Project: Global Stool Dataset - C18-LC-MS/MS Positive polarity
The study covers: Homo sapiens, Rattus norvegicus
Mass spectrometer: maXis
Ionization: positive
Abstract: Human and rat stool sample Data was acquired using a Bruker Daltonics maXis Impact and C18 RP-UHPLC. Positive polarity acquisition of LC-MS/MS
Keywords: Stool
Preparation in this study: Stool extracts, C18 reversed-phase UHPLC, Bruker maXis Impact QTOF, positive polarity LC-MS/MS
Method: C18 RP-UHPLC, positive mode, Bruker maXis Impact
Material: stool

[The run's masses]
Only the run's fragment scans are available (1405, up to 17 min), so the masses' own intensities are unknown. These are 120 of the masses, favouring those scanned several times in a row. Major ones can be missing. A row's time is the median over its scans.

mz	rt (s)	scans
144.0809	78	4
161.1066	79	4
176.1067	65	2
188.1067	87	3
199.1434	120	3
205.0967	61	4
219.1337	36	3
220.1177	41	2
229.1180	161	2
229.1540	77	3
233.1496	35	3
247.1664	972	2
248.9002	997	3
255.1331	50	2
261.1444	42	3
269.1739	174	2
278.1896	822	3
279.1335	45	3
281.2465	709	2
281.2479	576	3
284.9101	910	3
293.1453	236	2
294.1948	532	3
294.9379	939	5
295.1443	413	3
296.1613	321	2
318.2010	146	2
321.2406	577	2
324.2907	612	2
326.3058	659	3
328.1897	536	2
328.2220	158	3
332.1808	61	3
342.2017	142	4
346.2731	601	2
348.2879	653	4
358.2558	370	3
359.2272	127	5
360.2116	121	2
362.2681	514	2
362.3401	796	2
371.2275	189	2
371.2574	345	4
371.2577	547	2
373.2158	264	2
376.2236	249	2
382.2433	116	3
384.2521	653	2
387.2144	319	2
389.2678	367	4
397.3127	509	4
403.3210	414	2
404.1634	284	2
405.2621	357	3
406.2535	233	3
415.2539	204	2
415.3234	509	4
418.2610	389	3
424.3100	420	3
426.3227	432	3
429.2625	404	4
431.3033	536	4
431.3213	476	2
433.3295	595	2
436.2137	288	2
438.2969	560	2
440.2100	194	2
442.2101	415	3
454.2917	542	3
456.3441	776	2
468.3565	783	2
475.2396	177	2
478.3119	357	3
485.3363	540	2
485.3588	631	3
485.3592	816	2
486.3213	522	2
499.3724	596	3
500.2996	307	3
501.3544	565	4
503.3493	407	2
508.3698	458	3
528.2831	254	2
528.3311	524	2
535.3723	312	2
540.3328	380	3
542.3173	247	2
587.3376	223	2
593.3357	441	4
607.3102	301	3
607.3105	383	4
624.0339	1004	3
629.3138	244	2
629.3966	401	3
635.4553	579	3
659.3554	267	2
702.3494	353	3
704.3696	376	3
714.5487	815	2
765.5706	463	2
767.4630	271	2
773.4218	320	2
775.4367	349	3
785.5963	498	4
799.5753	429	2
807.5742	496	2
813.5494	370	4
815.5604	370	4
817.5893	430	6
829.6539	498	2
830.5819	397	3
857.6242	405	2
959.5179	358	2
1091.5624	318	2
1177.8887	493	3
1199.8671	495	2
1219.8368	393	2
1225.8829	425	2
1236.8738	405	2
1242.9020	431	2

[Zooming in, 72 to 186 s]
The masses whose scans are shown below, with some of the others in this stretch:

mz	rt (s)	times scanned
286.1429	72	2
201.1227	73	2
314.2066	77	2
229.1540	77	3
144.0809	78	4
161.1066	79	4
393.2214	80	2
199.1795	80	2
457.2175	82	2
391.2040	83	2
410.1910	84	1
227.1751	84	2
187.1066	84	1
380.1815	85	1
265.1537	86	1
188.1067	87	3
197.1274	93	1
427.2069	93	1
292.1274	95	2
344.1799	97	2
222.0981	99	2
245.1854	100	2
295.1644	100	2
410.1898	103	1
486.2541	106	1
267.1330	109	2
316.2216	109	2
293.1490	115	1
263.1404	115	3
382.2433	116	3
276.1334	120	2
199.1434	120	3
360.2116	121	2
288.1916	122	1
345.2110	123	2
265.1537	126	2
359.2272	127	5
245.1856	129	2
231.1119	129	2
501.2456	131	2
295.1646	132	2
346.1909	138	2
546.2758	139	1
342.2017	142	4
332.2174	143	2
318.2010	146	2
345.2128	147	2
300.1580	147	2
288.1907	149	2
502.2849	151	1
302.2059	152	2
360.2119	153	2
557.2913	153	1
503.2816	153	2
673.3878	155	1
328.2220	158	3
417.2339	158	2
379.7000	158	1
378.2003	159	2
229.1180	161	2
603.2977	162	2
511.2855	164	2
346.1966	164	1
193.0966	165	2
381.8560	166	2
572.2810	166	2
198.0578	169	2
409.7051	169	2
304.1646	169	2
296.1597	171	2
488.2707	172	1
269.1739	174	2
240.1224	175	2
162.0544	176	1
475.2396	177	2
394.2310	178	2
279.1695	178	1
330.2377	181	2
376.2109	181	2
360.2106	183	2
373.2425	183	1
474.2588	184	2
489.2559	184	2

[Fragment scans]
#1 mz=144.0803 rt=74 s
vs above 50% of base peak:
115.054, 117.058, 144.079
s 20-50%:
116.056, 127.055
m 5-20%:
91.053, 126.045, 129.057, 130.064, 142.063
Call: The ion is C10H10N+. Class: Indoles and derivatives. May be an in-source fragment.
Peak formulas, by exact mass: 91.053 = C7H7+; 115.054 = C9H7+; 127.055 = C10H7+; 130.064 = C9H8N+; 144.079 = C10H10N+ precursor

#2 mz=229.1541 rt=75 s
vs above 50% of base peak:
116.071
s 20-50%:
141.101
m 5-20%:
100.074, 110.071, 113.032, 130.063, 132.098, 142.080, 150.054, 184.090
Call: Tentative composition C11H21N2O3+. This scan alone may not settle the call.
Peak formulas, by exact mass: 100.074 = C5H10NO+; 116.071 = C5H10NO2+; 130.063 = C9H8N+; 141.101 = C7H13N2O+

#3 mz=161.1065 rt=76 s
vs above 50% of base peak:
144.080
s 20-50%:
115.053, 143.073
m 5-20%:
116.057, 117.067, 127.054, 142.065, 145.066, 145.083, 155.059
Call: [M+H]+ of C10H12N2, probably Tryptamine, NCCc1c[nH]c2ccccc12. Class: Indoles and derivatives. This scan alone may not settle the call.
Candidates for C10H12N2 [M+H]+, with the chance of each: 78% Tryptamine, NCCc1c[nH]c2ccccc12; 22% something else
Peak formulas, by exact mass: 115.053 = C9H7+; 144.080 = C10H10N+

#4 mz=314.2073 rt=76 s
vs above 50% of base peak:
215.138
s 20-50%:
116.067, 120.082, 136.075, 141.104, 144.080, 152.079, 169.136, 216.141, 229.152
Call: Tentative composition C15H28N3O4+. This scan alone may not settle the call.
Peak formulas, by exact mass: 120.082 = C8H10N+; 136.075 = C8H10NO+; 141.104 = C7H13N2O+; 144.080 = C10H10N+; 215.138 = C10H19N2O3+; 229.152 = C11H21N2O3+

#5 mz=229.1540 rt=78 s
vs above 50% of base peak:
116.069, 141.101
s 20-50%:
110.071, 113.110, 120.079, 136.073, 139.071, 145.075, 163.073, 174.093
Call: Tentative composition C11H21N2O3+. This scan alone may not settle the call. Much of the strong signal is not assigned to this ion.

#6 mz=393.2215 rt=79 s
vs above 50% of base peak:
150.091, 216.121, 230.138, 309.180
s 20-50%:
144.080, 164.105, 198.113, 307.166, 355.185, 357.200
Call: Ion C17H33N2O8+, likely [M+H]+ of C17H32N2O8; structure open. This scan alone may not settle the call.
Peak formulas, by exact mass: 144.080 = C10H10N+; 150.091 = C9H12NO+; 164.105 = C10H14NO+; 198.113 = C10H16NO3+; 216.121 = C10H18NO4+; 230.138 = C11H20NO4+; 307.166 = C16H23N2O4+; 309.180 = C16H25N2O4+; 357.200 = C17H29N2O6+

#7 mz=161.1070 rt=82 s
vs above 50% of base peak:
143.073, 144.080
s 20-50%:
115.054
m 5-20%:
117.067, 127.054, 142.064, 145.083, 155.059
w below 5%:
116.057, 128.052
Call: [M+H]+ of C10H12N2, probably Tryptamine, NCCc1c[nH]c2ccccc12. Class: Indoles and derivatives.
Candidates for C10H12N2 [M+H]+, with the chance of each: 83% Tryptamine, NCCc1c[nH]c2ccccc12; 17% something else
Peak formulas, by exact mass: 115.054 = C9H7+; 144.080 = C10H10N+

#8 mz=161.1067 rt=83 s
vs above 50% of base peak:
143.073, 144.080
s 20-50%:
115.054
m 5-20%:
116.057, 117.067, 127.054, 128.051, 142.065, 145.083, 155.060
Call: [M+H]+ of C10H12N2, probably Tryptamine, NCCc1c[nH]c2ccccc12. Class: Indoles and derivatives. This scan alone may not settle the call.
Candidates for C10H12N2 [M+H]+, with the chance of each: 77% Tryptamine, NCCc1c[nH]c2ccccc12; 23% something else
Peak formulas, by exact mass: 115.054 = C9H7+; 144.080 = C10H10N+

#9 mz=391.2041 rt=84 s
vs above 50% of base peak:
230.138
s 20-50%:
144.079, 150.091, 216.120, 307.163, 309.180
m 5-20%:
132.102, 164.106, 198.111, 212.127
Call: Tentative composition C17H31N2O8+. This scan alone may not settle the call.
Candidates for C17H30N2O8 [M+H]+, with the chance of each: 11% CC(C)CC(NCC(=O)C(O)C(O)C(O)CO)C(=O)N1CCCC1C(=O)O (in silico); 89% something else
Peak formulas, by exact mass: 132.102 = C6H14NO2+; 144.079 = C10H10N+; 150.091 = C9H12NO+; 164.106 = C10H14NO+; 198.111 = C10H16NO3+; 212.127 = C11H18NO3+; 216.120 = C10H18NO4+; 230.138 = C11H20NO4+; 307.163 = C16H23N2O4+; 309.180 = C16H25N2O4+

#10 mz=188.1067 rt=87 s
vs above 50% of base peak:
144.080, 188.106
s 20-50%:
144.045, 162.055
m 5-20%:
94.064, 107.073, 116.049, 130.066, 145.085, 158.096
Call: Tentative composition C12H14NO+.
Candidates for C12H13NO [M+H]+, with the chance of each: 15% N-(furan-2-ylmethyl)-4-methylaniline, Cc1ccc(NCc2ccco2)cc1; 85% something else
Peak formulas, by exact mass: 94.064 = C6H8N+; 116.049 = C8H6N+; 130.066 = C9H8N+; 144.045 = C9H6NO+; 144.080 = C10H10N+; 158.096 = C11H12N+; 188.106 = C12H14NO+ precursor

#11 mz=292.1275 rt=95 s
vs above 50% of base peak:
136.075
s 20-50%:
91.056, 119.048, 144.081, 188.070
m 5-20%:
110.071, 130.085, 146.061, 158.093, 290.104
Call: Tentative composition C14H18N3O4+. This scan alone may not settle the call.
Candidates for C14H17N3O4 [M+H]+, with the chance of each: 27% NC(CO)C(=O)NC(Cc1c[nH]c2ccccc12)C(=O)O; 73% something else
Peak formulas, by exact mass: 91.056 = C7H7+; 110.071 = C5H8N3+; 119.048 = C8H7O+; 130.085 = C6H12NO2+; 136.075 = C8H10NO+; 144.081 = C10H10N+; 146.061 = C9H8NO+; 188.070 = C11H10NO2+

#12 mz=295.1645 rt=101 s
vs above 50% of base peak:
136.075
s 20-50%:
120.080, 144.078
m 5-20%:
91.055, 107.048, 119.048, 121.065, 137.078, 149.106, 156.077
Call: Ion C15H23N2O4+, likely [M+H]+ of C15H22N2O4; structure open. Class: Carboxylic acids and derivatives.
Peak formulas, by exact mass: 91.055 = C7H7+; 107.048 = C7H7O+; 119.048 = C8H7O+; 120.080 = C8H10N+; 121.065 = C8H9O+; 136.075 = C8H10NO+; 149.106 = C9H13N2+

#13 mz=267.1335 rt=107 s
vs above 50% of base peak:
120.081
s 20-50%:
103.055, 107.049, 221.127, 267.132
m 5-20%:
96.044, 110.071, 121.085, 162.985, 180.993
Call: Tentative composition C13H19N2O4+. This scan alone may not settle the call.
Peak formulas, by exact mass: 96.044 = C5H6NO+; 103.055 = C8H7+; 107.049 = C7H7O+; 120.081 = C8H10N+; 221.127 = C12H17N2O2+; 267.132 = C13H19N2O4+ precursor

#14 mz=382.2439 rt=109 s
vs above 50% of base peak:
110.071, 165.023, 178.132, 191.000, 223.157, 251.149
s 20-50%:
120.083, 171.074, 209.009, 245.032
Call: Tentative composition C18H32N5O4+. This scan alone may not settle the call.
Candidates for C18H31N5O4 [M+H]+, with the chance of each: 15% CC(C)CC(NC(=O)C(CC(C)C)NC(=O)C(N)Cc1cnc[nH]1)C(=O)O; 8% CC(C)CC(N)C(=O)NC(Cc1cnc[nH]1)C(=O)NC(CC(C)C)C(=O)O; 6% CCC(C)C(NC(=O)C(NC(=O)C(N)Cc1cnc[nH]1)C(C)CC)C(=O)O; 5% CCC(C)C(NC(=O)C(N)Cc1cnc[nH]1)C(=O)NC(CC(C)C)C(=O)O; 3% CCC(C)C(NC(=O)C(Cc1cnc[nH]1)NC(=O)C(N)CC(C)C)C(=O)O; 63% something else
Peak formulas, by exact mass: 110.071 = C5H8N3+; 178.132 = C10H16N3+; 251.149 = C12H19N4O2+

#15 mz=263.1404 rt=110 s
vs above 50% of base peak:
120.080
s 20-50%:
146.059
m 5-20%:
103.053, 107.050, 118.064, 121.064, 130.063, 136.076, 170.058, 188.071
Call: Ion C14H19N2O3+, likely [M+H]+ of C14H18N2O3; structure open.
Peak formulas, by exact mass: 103.053 = C8H7+; 107.050 = C7H7O+; 118.064 = C8H8N+; 120.080 = C8H10N+; 121.064 = C8H9O+; 136.076 = C8H10NO+; 146.059 = C9H8NO+; 170.058 = C11H8NO+; 188.071 = C11H10NO2+

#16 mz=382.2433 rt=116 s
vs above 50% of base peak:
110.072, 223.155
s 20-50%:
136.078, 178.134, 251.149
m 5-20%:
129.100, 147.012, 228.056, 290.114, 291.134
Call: Tentative composition C18H32N5O4+. This scan alone may not settle the call.
Candidates for C18H31N5O4 [M+H]+, with the chance of each: 10% CCC(C)C(NC(=O)C(NC(=O)C(N)Cc1cnc[nH]1)C(C)CC)C(=O)O; 8% CC(C)CC(NC(=O)C(CC(C)C)NC(=O)C(N)Cc1cnc[nH]1)C(=O)O; 7% CC(C)CC(N)C(=O)NC(Cc1cnc[nH]1)C(=O)NC(CC(C)C)C(=O)O; 7% CCC(C)C(NC(=O)C(N)Cc1cnc[nH]1)C(=O)NC(CC(C)C)C(=O)O; 6% CCC(C)C(NC(=O)C(Cc1cnc[nH]1)NC(=O)C(N)CC(C)C)C(=O)O; 62% something else
Peak formulas, by exact mass: 110.072 = C5H8N3+; 178.134 = C10H16N3+; 223.155 = C11H19N4O+; 251.149 = C12H19N4O2+

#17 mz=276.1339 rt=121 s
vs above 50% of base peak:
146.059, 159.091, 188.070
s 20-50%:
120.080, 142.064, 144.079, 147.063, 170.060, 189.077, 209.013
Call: Tentative composition C14H18N3O3+.
Candidates for C14H17N3O3 [M+H]+, with the chance of each: 40% Alanyl-tryptophan, CC(N)C(=O)NC(Cc1c[nH]c2ccccc12)C(=O)O; 60% something else
Peak formulas, by exact mass: 120.080 = C8H10N+; 142.064 = C10H8N+; 144.079 = C10H10N+; 146.059 = C9H8NO+; 159.091 = C10H11N2+; 170.060 = C11H8NO+; 188.070 = C11H10NO2+

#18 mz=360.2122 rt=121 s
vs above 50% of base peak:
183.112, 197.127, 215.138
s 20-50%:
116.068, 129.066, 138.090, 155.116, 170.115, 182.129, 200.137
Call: Tentative composition C16H30N3O6+. This scan alone may not settle the call.
Peak formulas, by exact mass: 129.066 = C5H9N2O2+; 138.090 = C8H12NO+; 155.116 = C8H15N2O+; 170.115 = C9H16NO2+; 183.112 = C9H15N2O2+; 197.127 = C10H17N2O2+; 200.137 = C9H18N3O2+; 215.138 = C10H19N2O3+

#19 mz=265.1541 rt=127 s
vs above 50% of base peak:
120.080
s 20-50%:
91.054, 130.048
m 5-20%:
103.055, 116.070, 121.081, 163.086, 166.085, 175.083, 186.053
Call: Tentative composition C14H21N2O3+. This scan alone may not settle the call.
Peak formulas, by exact mass: 91.054 = C7H7+; 103.055 = C8H7+; 116.070 = C5H10NO2+; 120.080 = C8H10N+; 130.048 = C5H8NO3+; 163.086 = C9H11N2O+; 166.085 = C9H12NO2+

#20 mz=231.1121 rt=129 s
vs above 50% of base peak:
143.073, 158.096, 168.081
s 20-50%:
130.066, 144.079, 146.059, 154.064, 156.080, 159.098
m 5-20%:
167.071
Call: [M+H]+ of C13H14N2O2, probably Tetrahydroharman-3-carboxylic acid, CC1NC(C(=O)O)Cc2c1[nH]c1ccccc21. Class: Harmala alkaloids.
Candidates for C13H14N2O2 [M+H]+, with the chance of each: 71% Tetrahydroharman-3-carboxylic acid, CC1NC(C(=O)O)Cc2c1[nH]c1ccccc21; 4% CC1c2c([nH]c3ccccc23)CNC1C(=O)O; 25% something else
Peak formulas, by exact mass: 130.066 = C9H8N+ indolylmethyl (quinolinium); 146.059 = C9H8NO+; 154.064 = C11H8N+; 156.080 = C11H10N+; 158.096 = C11H12N+; 168.081 = C12H10N+

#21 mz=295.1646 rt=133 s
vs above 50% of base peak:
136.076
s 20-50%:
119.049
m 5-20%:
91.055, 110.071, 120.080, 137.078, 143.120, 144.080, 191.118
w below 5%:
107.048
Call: [M+H]+ of C15H22N2O4; probably H-Tyr-Leu-OH, CC(C)CC(NC(=O)C(N)Cc1ccc(O)cc1)C(=O)O or a near isomer. Class: Carboxylic acids and derivatives.
Candidates for C15H22N2O4 [M+H]+, with the chance of each: 37% H-Tyr-Leu-OH, CC(C)CC(NC(=O)C(N)Cc1ccc(O)cc1)C(=O)O; 9% H-Tyr-Ile-OH, CCC(C)C(NC(=O)C(N)Cc1ccc(O)cc1)C(=O)O; 54% something else
Peak formulas, by exact mass: 91.055 = C7H7+; 107.048 = C7H7O+; 119.049 = C8H7O+; 120.080 = C8H10N+; 136.076 = C8H10NO+; 144.080 = C10H10N+; 191.118 = C11H15N2O+

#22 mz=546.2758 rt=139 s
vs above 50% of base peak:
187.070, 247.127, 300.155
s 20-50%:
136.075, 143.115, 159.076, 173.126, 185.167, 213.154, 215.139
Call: Ion C23H40N5O10+, likely [M+H]+ of C23H39N5O10; structure open. This scan alone may not settle the call.
Peak formulas, by exact mass: 136.075 = C8H10NO+; 159.076 = C6H11N2O3+; 187.070 = C7H11N2O4+; 215.139 = C10H19N2O3+; 247.127 = C10H19N2O5+

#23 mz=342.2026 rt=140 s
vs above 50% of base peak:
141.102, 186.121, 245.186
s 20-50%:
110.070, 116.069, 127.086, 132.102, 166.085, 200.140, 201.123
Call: Tentative composition C16H28N3O5+. This ion alone may not settle the call.
Peak formulas, by exact mass: 110.070 = C5H8N3+; 116.069 = C5H10NO2+; 127.086 = C6H11N2O+; 132.102 = C6H14NO2+; 141.102 = C7H13N2O+; 166.085 = C9H12NO2+; 186.121 = C8H16N3O2+; 200.140 = C9H18N3O2+; 201.123 = C9H17N2O3+; 245.186 = C12H25N2O3+

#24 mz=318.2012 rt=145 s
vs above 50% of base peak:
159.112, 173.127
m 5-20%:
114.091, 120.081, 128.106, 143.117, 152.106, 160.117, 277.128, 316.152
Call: Tentative composition C14H28N3O5+.
Peak formulas, by exact mass: 114.091 = C6H12NO+; 120.081 = C8H10N+; 128.106 = C7H14NO+; 143.117 = C7H15N2O+; 152.106 = C9H14NO+; 159.112 = C7H15N2O2+; 173.127 = C8H17N2O2+

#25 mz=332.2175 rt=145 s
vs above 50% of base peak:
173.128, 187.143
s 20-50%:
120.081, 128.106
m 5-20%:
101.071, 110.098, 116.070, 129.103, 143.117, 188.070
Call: Ion C15H30N3O5+, likely [M+H]+ of C15H29N3O5; structure open. This scan alone may not settle the call.
Peak formulas, by exact mass: 101.071 = C4H9N2O+; 110.098 = C7H12N+; 116.070 = C5H10NO2+; 120.081 = C8H10N+; 128.106 = C7H14NO+; 129.103 = C6H13N2O+; 143.117 = C7H15N2O+; 173.128 = C8H17N2O2+; 187.143 = C9H19N2O2+

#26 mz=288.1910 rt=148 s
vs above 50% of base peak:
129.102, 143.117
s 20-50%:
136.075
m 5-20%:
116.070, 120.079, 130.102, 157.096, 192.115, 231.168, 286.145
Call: Tentative composition C13H26N3O4+.
Candidates for C13H25N3O4 [M+H]+, with the chance of each: 20% Gly-Ile-Val, CCC(C)C(NC(=O)CN)C(=O)NC(C(=O)O)C(C)C; 7% Val-Gly-Ile, CCC(C)C(NC(=O)CNC(=O)C(N)C(C)C)C(=O)O; 6% Gly-Val-Ile, CCC(C)C(NC(=O)C(NC(=O)CN)C(C)C)C(=O)O; 5% Gly-Leu-Val, CC(C)CC(NC(=O)CN)C(=O)NC(C(=O)O)C(C)C; 4% Ala-Val-Val, CC(N)C(=O)NC(C(=O)NC(C(=O)O)C(C)C)C(C)C; 58% something else
Peak formulas, by exact mass: 116.070 = C5H10NO2+; 120.079 = C8H10N+; 129.102 = C6H13N2O+; 136.075 = C8H10NO+; 143.117 = C7H15N2O+; 157.096 = C7H13N2O2+; 231.168 = C11H23N2O3+

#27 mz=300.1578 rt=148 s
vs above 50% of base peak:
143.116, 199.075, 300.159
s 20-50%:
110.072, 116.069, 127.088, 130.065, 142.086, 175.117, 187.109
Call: Tentatively Hydrocodone, COc1ccc2c3c1OC1C(=O)CCC4C(C2)N(C)CCC314 or a related isomer (C18H21NO3, [M+H]+). This scan alone may not settle the call.
Candidates for C18H21NO3 [M+H]+, with the chance of each: 23% Hydrocodone, COc1ccc2c3c1OC1C(=O)CCC4C(C2)N(C)CCC314; 13% Codeine, COc1ccc2c3c1OC1C(O)C=CC4C(C2)N(C)CCC341; 3% COC1=CCC2C3Cc4ccc(O)c5c4C2(CCN3C)C1O5; 3% COc1ccc2c3c1OC1C(O)=CCC4C(C2)N(C)CCC314; 58% something else
Peak formulas, by exact mass: 116.069 = C5H10NO2+; 130.065 = C9H8N+; 142.086 = C7H12NO2+; 199.075 = C13H11O2+; 300.159 = C18H22NO3+ precursor

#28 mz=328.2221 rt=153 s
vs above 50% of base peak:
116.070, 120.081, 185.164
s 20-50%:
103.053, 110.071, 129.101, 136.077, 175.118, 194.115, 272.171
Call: Ion C16H30N3O4+, likely [M+H]+ of C16H29N3O4; structure open. This scan alone may not settle the call.
Candidates for C16H29N3O4 [M+H]+, with the chance of each: 8% Val-Leu-Pro, CC(C)CC(NC(=O)C(N)C(C)C)C(=O)N1CCCC1C(=O)O; 7% Val-Ile-Pro, CCC(C)C(NC(=O)C(N)C(C)C)C(=O)N1CCCC1C(=O)O; 4% Ile-Val-Pro, CCC(C)C(N)C(=O)NC(C(=O)N1CCCC1C(=O)O)C(C)C; 81% something else
Peak formulas, by exact mass: 103.053 = C8H7+; 110.071 = C5H8N3+; 116.070 = C5H10NO2+; 120.081 = C8H10N+; 129.101 = C6H13N2O+; 136.077 = C8H10NO+; 185.164 = C10H21N2O+

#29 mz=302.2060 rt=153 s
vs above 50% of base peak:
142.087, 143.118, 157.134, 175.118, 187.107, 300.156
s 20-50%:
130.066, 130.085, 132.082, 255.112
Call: Tentative composition C14H28N3O4+. This scan alone may not settle the call.
Candidates for C14H27N3O4 [M+H]+, with the chance of each: 14% Val-Ala-Ile, CCC(C)C(NC(=O)C(C)NC(=O)C(N)C(C)C)C(=O)O; 7% Gly-Ile-Ile, CCC(C)C(NC(=O)C(NC(=O)CN)C(C)CC)C(=O)O; 6% Gly-Leu-Ile, CCC(C)C(NC(=O)C(CC(C)C)NC(=O)CN)C(=O)O; 5% Gly-Ile-Leu, CCC(C)C(NC(=O)CN)C(=O)NC(CC(C)C)C(=O)O; 3% Ala-Val-Leu, CC(C)CC(NC(=O)C(NC(=O)C(C)N)C(C)C)C(=O)O; 65% something else
Peak formulas, by exact mass: 130.066 = C9H8N+; 130.085 = C6H12NO2+; 132.082 = C9H10N+; 142.087 = C7H12NO2+; 143.118 = C7H15N2O+; 157.134 = C8H17N2O+; 187.107 = C8H15N2O3+

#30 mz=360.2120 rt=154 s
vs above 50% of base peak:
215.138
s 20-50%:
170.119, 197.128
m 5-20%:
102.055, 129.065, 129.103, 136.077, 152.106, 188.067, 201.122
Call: Tentative composition C16H30N3O6+. This scan alone may not settle the call.
Peak formulas, by exact mass: 102.055 = C4H8NO2+; 129.065 = C5H9N2O2+; 129.103 = C6H13N2O+; 136.077 = C8H10NO+; 152.106 = C9H14NO+; 170.119 = C9H16NO2+; 188.067 = C6H10N3O4+; 197.128 = C10H17N2O2+; 201.122 = C9H17N2O3+; 215.138 = C10H19N2O3+

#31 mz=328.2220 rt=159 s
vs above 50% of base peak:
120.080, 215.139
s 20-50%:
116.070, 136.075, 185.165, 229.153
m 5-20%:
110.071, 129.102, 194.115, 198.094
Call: Tentative composition C16H30N3O4+. This scan alone may not settle the call.
Peak formulas, by exact mass: 110.071 = C5H8N3+; 116.070 = C5H10NO2+; 120.080 = C8H10N+; 129.102 = C6H13N2O+; 136.075 = C8H10NO+; 185.165 = C10H21N2O+; 194.115 = C6H16N3O4+; 215.139 = C10H19N2O3+; 229.153 = C11H21N2O3+

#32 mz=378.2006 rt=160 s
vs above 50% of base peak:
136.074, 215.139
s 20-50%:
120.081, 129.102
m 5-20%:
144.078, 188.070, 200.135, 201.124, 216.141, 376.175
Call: Tentative composition C19H28N3O5+.
Candidates for C19H27N3O5 [M+H]+, with the chance of each: 40% Tyr-Pro-Val, CC(C)C(NC(=O)C1CCCN1C(=O)C(N)Cc1ccc(O)cc1)C(=O)O; 60% something else
Peak formulas, by exact mass: 120.081 = C8H10N+; 129.102 = C6H13N2O+; 136.074 = C8H10NO+; 188.070 = C11H10NO2+; 201.124 = C9H17N2O3+; 215.139 = C10H19N2O3+

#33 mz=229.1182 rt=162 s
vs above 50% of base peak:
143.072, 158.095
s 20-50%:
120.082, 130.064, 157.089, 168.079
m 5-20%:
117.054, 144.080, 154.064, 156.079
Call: Tentative composition C10H17N2O4+. The call may need more than this one scan.
Candidates for C10H16N2O4 [M+H]+, with the chance of each: 10% CC(=O)N(O)CCCCN1C(=O)CCC1=O (in silico); 90% something else
Peak formulas, by exact mass: 117.054 = C5H9O3+; 120.082 = C8H10N+; 130.064 = C9H8N+

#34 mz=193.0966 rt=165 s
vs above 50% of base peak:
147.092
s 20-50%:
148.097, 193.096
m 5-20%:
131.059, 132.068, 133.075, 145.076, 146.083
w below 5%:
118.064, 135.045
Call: Ion C10H13N2O2+, likely [M+H]+ of C10H12N2O2; structure open.
Peak formulas, by exact mass: 131.059 = C8H7N2+; 133.075 = C8H9N2+; 135.045 = C8H7O2+; 145.076 = C9H9N2+; 147.092 = C9H11N2+; 193.096 = C10H13N2O2+ precursor

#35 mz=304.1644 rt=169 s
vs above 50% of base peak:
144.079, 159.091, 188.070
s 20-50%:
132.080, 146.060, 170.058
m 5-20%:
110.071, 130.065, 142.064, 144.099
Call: Ion C16H22N3O3+, likely [M+H]+ of C16H21N3O3; structure open. Class: Carboxylic acids and derivatives.
Candidates for C16H21N3O3 [M+H]+, with the chance of each: 10% tryptophylvaline, CC(C)C(NC(=O)C(N)Cc1c[nH]c2ccccc12)C(=O)O; 8% Val-trp, CC(C)C(N)C(=O)NC(Cc1c[nH]c2ccccc12)C(=O)O; 82% something else
Peak formulas, by exact mass: 110.071 = C5H8N3+; 130.065 = C9H8N+; 132.080 = C9H10N+; 142.064 = C10H8N+; 144.079 = C10H10N+; 146.060 = C9H8NO+; 159.091 = C10H11N2+; 170.058 = C11H8NO+; 188.070 = C11H10NO2+

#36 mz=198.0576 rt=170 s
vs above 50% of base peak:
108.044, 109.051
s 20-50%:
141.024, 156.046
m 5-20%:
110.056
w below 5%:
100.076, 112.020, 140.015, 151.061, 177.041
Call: The ion is C9H12NO2S+.
Peak formulas, by exact mass: 108.044 = C6H6NO+; 156.046 = C7H10NOS+

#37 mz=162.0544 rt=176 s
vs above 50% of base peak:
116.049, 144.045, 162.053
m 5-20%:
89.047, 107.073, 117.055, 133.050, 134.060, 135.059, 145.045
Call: Ion C9H8NO2+, likely [M+H]+ of C9H7NO2; structure open.
Candidates for C9H7NO2 [M+H]+, with the chance of each: 11% 2,8-Quinolinediol, O=c1ccc2cccc(O)c2[nH]1; 5% Quinoline-4,8-diol, Oc1ccnc2c(O)cccc12; 4% 3-hydroxy-1H-quinolin-2-one, O=c1[nH]c2ccccc2cc1O; 80% something else
Peak formulas, by exact mass: 116.049 = C8H6N+; 134.060 = C8H8NO+; 144.045 = C9H6NO+; 162.053 = C9H8NO2+ precursor

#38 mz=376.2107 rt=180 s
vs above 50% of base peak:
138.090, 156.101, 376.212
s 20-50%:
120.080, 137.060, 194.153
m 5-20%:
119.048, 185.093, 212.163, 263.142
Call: The ion is C21H30NO5+. Class: Hydroxy acids and derivatives.
Peak formulas, by exact mass: 119.048 = C8H7O+; 120.080 = C8H10N+; 137.060 = C8H9O2+; 138.090 = C8H12NO+; 156.101 = C8H14NO2+; 194.153 = C12H20NO+; 212.163 = C12H22NO2+; 263.142 = C19H19O+; 376.212 = C21H30NO5+ precursor

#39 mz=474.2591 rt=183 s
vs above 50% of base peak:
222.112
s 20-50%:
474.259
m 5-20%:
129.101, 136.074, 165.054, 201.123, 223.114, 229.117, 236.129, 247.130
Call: Tentatively Di-dihydrocaffeoyl spermidine, O=C(CCc1ccc(O)c(O)c1)NCCCCNCCCNC(=O)CCc1ccc(O)c(O)c1 or a related isomer (C25H35N3O6, [M+H]+). This scan alone may not settle the call.
Candidates for C25H35N3O6 [M+H]+, with the chance of each: 14% Di-dihydrocaffeoyl spermidine, O=C(CCc1ccc(O)c(O)c1)NCCCCNCCCNC(=O)CCc1ccc(O)c(O)c1; 86% something else
Peak formulas, by exact mass: 129.101 = C6H13N2O+; 136.074 = C8H10NO+; 165.054 = C9H9O3+; 201.123 = C9H17N2O3+; 222.112 = C12H16NO3+; 229.117 = C10H17N2O4+; 236.129 = C13H18NO3+; 474.259 = C25H36N3O6+ precursor

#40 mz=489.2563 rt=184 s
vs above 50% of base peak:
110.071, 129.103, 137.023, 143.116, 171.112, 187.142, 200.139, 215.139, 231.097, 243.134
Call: Tentative composition C21H37N4O9+. This scan alone may not settle the call.
Peak formulas, by exact mass: 110.071 = C5H8N3+; 129.103 = C6H13N2O+; 137.023 = C7H5O3+; 143.116 = C7H15N2O+; 171.112 = C8H15N2O2+; 187.142 = C9H19N2O2+; 200.139 = C9H18N3O2+; 215.139 = C10H19N2O3+; 231.097 = C9H15N2O5+

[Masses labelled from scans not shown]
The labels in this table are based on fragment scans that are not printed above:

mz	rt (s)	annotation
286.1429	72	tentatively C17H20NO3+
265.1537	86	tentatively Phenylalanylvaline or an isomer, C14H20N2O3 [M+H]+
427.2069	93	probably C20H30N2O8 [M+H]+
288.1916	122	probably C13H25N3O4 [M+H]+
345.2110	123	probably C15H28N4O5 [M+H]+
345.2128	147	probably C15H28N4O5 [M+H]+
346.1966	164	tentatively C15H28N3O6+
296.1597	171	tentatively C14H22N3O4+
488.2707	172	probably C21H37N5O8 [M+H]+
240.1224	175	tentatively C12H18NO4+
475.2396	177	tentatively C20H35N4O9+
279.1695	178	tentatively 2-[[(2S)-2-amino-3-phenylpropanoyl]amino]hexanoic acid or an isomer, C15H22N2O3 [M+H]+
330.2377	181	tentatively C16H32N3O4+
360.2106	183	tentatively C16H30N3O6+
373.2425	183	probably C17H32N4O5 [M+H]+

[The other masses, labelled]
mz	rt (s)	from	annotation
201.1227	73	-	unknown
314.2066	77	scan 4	tentatively C15H28N3O4+
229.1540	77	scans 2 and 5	tentatively C11H21N2O3+
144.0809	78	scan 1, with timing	probably [M+H-NH3]+ of the molecule that gives 161.1066 (likely Tryptamine)
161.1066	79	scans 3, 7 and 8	likely Tryptamine, C10H12N2 [M+H]+
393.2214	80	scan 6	probably C17H32N2O8 [M+H]+
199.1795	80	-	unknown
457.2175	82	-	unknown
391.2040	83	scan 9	tentatively C17H31N2O8+
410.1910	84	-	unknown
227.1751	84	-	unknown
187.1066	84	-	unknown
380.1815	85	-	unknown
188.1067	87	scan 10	tentatively C12H14NO+
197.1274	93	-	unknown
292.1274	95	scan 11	tentatively C14H18N3O4+
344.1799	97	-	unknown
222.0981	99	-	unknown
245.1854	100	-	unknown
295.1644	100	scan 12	probably C15H22N2O4 [M+H]+
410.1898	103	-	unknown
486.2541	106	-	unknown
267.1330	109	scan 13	tentatively C13H19N2O4+
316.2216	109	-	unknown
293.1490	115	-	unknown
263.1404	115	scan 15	probably C14H18N2O3 [M+H]+
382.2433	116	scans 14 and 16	tentatively C18H32N5O4+
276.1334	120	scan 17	tentatively C14H18N3O3+
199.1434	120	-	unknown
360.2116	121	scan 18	tentatively C16H30N3O6+
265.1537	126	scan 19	tentatively C14H21N2O3+
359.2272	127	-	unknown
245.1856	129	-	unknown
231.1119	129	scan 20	likely Tetrahydroharman-3-carboxylic acid, C13H14N2O2 [M+H]+
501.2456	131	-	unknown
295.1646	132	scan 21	likely H-Tyr-Leu-OH or an isomer, C15H22N2O4 [M+H]+
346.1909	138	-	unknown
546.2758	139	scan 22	probably C23H39N5O10 [M+H]+
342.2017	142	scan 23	tentatively C16H28N3O5+
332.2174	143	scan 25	probably C15H29N3O5 [M+H]+
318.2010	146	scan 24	tentatively C14H28N3O5+
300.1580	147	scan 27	tentatively Hydrocodone or an isomer, C18H21NO3 [M+H]+
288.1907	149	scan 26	tentatively C13H26N3O4+
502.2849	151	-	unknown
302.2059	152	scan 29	tentatively C14H28N3O4+
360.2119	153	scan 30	tentatively C16H30N3O6+
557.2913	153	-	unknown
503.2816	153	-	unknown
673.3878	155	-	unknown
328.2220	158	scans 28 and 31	probably C16H29N3O4 [M+H]+
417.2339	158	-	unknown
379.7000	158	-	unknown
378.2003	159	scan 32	tentatively C19H28N3O5+
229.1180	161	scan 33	tentatively C10H17N2O4+
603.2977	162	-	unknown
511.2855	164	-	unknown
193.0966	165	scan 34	probably C10H12N2O2 [M+H]+
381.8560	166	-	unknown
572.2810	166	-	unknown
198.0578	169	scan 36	C9H12NO2S+
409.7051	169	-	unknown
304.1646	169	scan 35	probably C16H21N3O3 [M+H]+
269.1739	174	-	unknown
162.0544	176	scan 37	probably C9H7NO2 [M+H]+
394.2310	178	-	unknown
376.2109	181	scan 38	C21H30NO5+
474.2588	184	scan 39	tentatively Di-dihydrocaffeoyl spermidine or an isomer, C25H35N3O6 [M+H]+
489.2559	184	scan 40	tentatively C21H37N4O9+

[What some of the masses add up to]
- At 79 s, 2 masses probably come from one molecule, likely Tryptamine (C10H12N2): 161.1066 [M+H]+ and 144.0809 [M+H-NH3]+.